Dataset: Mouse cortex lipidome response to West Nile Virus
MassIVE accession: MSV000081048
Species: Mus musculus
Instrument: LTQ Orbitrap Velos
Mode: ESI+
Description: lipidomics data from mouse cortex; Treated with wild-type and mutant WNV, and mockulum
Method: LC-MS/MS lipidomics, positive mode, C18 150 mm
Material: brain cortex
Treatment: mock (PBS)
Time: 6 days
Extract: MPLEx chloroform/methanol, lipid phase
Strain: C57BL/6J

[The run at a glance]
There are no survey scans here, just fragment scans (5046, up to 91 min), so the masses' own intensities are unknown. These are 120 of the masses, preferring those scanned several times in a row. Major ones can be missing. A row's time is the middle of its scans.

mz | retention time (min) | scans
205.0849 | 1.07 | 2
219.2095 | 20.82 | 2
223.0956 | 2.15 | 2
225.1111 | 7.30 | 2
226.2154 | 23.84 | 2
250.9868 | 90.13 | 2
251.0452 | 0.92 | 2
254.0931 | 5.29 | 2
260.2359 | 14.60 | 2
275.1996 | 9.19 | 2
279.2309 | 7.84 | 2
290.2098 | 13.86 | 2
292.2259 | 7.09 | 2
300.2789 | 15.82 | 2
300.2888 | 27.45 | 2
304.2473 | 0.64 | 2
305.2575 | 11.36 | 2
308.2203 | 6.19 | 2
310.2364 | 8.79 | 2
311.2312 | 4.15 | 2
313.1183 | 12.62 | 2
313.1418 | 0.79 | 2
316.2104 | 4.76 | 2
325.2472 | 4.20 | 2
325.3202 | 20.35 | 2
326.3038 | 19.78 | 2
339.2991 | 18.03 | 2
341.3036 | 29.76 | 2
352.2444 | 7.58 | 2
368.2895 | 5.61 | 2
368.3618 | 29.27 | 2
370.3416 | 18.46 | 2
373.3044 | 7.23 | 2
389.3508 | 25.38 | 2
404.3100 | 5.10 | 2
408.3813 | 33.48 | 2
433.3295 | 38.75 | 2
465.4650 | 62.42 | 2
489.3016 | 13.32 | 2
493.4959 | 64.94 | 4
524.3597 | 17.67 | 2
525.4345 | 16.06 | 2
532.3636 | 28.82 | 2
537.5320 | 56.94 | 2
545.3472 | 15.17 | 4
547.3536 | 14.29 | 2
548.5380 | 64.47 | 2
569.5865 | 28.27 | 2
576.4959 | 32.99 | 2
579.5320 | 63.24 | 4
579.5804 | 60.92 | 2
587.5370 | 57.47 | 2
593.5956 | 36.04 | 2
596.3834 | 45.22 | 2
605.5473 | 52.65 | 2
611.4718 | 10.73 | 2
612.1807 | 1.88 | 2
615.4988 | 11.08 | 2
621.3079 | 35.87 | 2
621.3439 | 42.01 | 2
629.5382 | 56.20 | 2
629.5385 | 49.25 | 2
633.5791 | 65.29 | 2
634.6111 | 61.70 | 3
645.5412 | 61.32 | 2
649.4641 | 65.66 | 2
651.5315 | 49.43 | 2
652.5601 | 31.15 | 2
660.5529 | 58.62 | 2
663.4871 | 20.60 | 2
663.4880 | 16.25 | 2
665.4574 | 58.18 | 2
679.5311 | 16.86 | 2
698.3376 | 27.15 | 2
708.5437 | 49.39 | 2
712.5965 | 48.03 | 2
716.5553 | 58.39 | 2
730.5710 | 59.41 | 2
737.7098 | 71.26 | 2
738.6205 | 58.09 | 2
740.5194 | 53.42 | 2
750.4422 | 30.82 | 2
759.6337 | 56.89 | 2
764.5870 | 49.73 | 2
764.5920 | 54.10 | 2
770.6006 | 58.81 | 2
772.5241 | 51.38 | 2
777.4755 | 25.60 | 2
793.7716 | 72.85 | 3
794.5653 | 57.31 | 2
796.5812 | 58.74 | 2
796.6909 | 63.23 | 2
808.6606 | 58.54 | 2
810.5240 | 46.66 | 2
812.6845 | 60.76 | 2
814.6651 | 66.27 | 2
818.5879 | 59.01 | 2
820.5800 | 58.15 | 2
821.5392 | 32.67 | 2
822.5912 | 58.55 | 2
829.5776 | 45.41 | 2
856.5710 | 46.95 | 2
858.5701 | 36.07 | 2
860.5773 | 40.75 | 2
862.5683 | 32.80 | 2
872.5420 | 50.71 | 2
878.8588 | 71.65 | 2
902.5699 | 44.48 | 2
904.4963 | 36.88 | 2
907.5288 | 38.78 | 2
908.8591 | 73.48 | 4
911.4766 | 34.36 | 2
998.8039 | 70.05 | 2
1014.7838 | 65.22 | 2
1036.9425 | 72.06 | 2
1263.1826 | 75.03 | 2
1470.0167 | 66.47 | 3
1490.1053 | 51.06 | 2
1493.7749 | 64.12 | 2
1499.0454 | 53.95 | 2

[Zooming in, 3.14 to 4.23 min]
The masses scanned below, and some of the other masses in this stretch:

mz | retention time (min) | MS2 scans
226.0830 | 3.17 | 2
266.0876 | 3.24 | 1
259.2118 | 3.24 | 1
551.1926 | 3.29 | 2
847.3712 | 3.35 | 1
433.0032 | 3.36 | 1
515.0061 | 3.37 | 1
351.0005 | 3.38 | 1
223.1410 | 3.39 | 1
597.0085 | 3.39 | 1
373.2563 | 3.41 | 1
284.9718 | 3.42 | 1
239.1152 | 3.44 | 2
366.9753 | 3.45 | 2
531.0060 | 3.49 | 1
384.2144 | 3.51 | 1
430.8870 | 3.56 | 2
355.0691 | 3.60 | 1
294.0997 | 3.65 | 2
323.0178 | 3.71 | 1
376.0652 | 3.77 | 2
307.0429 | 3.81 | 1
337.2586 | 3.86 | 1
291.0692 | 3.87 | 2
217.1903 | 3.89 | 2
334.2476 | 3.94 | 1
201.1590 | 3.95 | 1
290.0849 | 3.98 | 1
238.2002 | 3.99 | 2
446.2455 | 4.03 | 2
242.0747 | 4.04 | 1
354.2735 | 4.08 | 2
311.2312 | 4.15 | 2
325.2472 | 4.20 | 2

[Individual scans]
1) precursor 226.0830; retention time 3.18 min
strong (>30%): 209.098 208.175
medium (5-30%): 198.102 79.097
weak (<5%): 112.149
Tentative composition C7H17NO5P+. Some main peaks are unassigned, so the spectrum may be mixed.

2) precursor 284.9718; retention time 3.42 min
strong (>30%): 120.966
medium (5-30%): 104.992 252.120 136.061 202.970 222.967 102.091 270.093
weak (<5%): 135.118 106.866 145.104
Reads as inorganic or metal-containing ion. A better scan would help confirm this.

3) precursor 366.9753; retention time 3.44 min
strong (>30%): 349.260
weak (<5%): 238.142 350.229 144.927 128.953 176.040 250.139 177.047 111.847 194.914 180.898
Reads as salt cluster ion (C8H12O8Na4K+). A better scan would help confirm this.

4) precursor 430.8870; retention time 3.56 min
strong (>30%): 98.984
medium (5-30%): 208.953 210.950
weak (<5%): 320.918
Reads as inorganic or metal-containing ion.

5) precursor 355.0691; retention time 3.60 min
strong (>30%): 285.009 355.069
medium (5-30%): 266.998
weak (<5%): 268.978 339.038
Reads as siloxane background ion.

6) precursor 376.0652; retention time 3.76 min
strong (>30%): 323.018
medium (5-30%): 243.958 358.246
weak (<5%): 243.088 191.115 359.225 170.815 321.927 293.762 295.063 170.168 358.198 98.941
Tentative formulas, best first: C17H14NO9+, score 0.38; C18H18NO4S2+, score 0.11.

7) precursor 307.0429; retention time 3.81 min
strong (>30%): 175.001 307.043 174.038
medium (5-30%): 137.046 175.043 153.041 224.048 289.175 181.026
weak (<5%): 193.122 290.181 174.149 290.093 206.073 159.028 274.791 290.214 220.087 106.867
Tentatively Inosine, O=c1nc[nH]c2c1ncn2C1OC(CO)C(O)C1O (C10H12N4O5, [M+K]+).
Assigned peaks: 307.043: C10H12KN4O5+ (precursor); 181.026: C7H10KO3+; 175.001: C5H4KN4O+; 174.038: C4H6N4O4+•; 153.041: C5H5N4O2+; 137.046: C5H5N4O+

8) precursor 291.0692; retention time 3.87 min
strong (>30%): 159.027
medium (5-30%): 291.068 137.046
Elutes with scan 7, and the two masses fit one molecule, C10H12N4O5, as [M+K]+ there and [M+Na]+ here. The ion is then C10H12N4NaO5+.
Ranked candidates for C10H12N4O5 [M+Na]+: Inosine, O=c1nc[nH]c2c1ncn2C1OC(CO)C(O)C1O 41%; O=c1ncn(C2OC(CO)C(O)C2O)c2nc[nH]c12 7%; O=c1nc2nc[nH]c2cn1C1OC(CO)C(O)C1O 4%; something else 48%
Assigned peaks: 291.068: C10H12N4NaO5+ (precursor); 159.027: C5H4N4NaO+; 137.046: C5H5N4O+

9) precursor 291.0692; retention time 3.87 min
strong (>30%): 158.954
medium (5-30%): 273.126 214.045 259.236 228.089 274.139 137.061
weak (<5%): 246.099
Elutes with scan 7, and together they fit one molecule, C10H12N4O5, as [M+K]+ there and [M+Na]+ here. The ion is then C10H12N4NaO5+.

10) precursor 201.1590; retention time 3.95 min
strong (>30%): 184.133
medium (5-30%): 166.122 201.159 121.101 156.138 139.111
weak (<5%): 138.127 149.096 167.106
Tentatively decanediamide, NC(=O)CCCCCCCCC(N)=O or a related isomer (C10H20N2O2, [M+H]+). Class: Fatty Acyls.
Ranked candidates for C10H20N2O2 [M+H]+: decanediamide, NC(=O)CCCCCCCCC(N)=O 37%; 2-methylnonanediamide, CC(CCCCCCC(N)=O)C(N)=O 3%; something else 60%
Assigned peaks: 201.159: C10H21N2O2+ (precursor); 184.133: C10H18NO2+; 166.122: C10H16NO+; 156.138: C9H18NO+; 139.111: C9H15O+; 121.101: C9H13+

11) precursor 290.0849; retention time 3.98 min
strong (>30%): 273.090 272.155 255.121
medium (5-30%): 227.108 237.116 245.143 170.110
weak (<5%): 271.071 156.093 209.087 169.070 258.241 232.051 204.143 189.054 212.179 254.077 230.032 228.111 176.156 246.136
Tentative composition C10H13N5NaO4+. Another ion of the same compound would help confirm this. Some main peaks are unassigned, so the spectrum may be mixed.

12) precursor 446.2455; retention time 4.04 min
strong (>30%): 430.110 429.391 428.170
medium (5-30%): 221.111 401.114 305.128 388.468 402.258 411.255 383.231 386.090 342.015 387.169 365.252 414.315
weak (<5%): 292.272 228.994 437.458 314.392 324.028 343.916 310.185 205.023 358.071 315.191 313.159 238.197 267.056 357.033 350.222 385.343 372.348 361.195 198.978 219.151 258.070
Tentative composition C24H36N3O3S+. A better scan would help confirm this. Some main peaks are unassigned, so the spectrum may be mixed.

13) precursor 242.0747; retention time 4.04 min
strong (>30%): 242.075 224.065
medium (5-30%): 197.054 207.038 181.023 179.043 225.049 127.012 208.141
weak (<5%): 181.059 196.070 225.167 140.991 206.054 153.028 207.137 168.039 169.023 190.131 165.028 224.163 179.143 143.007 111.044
Precursor loses NH3 to 225.049, H2O to 224.065, H2O + NH3 to 207.038, CH3NO to 197.054.

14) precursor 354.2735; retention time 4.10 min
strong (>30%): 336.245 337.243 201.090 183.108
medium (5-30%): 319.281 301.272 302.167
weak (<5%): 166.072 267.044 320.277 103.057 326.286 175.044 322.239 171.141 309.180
Ion formula C19H36N3O3+; adduct and structure open. A better scan would help confirm this. Some main peaks are unassigned, so the spectrum may be mixed.

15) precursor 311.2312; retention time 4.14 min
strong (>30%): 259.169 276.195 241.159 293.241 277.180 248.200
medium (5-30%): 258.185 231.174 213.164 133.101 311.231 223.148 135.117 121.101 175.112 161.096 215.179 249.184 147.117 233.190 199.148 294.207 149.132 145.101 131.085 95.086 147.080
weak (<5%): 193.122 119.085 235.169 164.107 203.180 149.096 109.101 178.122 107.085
Precursor loses H2O + NH3 to 276.195. Small ions: 149.132 C11H17+, 147.117 C11H15+, 135.117 C10H15+, 133.101 C10H13+, 121.101 C9H13+, 95.086 C7H11+. Tentative formulas, best first: C17H31N2O3+, score 0.22.

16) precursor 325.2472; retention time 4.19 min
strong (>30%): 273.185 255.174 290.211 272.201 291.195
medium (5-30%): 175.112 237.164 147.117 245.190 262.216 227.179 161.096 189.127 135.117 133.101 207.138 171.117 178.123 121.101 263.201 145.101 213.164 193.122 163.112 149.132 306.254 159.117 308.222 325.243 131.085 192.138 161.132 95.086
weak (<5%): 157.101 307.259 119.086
Tentative composition C18H33N2O3+. The call may need more than this one scan.
Assigned peaks: 308.222: C18H30NO3+; 290.211: C18H28NO2+; 272.201: C18H26NO+; 263.201: C17H27O2+; 262.216: C17H28NO+; 245.190: C17H25O+; 227.179: C17H23+; 213.164: C16H21+; 207.138: C13H19O2+; 193.122: C12H17O2+; 192.138: C12H18NO+; 178.123: C11H16NO+; 175.112: C12H15O+; 171.117: C13H15+; 163.112: C11H15O+; 161.132: C12H17+; 161.096: C11H13O+; 159.117: C12H15+; 157.101: C12H13+; 149.132: C11H17+; 147.117: C11H15+; 145.101: C11H13+; 135.117: C10H15+; 133.101: C10H13+; 131.085: C10H11+; 121.101: C9H13+; 119.086: C9H11+; 95.086: C7H11+

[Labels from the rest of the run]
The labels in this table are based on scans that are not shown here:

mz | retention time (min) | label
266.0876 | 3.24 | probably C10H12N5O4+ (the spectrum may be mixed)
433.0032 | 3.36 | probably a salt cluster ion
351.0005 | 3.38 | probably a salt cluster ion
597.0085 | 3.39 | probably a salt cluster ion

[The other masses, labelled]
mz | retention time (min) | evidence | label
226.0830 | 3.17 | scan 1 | tentatively C7H17NO5P+ (the spectrum may be mixed)
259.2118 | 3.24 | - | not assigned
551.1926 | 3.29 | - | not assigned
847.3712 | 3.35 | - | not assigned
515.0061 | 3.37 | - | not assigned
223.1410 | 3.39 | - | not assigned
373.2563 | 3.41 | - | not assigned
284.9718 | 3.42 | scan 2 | probably an inorganic or metal-containing ion
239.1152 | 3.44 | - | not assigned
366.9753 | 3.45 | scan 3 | probably a salt cluster ion
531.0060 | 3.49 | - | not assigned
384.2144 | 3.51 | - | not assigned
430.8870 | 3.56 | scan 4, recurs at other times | probably an inorganic or metal-containing ion (perhaps background, or a peak's tail)
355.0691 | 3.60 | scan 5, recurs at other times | probably a siloxane background ion (perhaps background, or a peak's tail)
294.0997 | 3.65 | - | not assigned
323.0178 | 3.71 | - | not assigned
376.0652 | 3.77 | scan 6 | not assigned
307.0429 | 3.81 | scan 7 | tentatively Inosine, C10H12N4O5 [M+K]+
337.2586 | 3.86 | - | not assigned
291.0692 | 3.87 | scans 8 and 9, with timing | probably [M+Na]+ of the molecule that gives 307.0429 (tentatively Inosine)
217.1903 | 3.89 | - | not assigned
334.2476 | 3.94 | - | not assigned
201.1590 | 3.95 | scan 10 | tentatively decanediamide or an isomer, C10H20N2O2 [M+H]+
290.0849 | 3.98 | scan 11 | tentatively C10H13N5NaO4+ (the spectrum may be mixed)
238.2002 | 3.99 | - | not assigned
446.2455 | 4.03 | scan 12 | tentatively C24H36N3O3S+ (the spectrum may be mixed)
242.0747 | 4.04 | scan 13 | not assigned
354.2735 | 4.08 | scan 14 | probably C19H36N3O3+ (the spectrum may be mixed)
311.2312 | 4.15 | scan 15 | not assigned
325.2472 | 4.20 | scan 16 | tentatively C18H33N2O3+

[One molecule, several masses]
- At 3.81 min, 2 masses probably come from one molecule, tentatively Inosine (C10H12N4O5): 307.0429 [M+K]+ and 291.0692 [M+Na]+.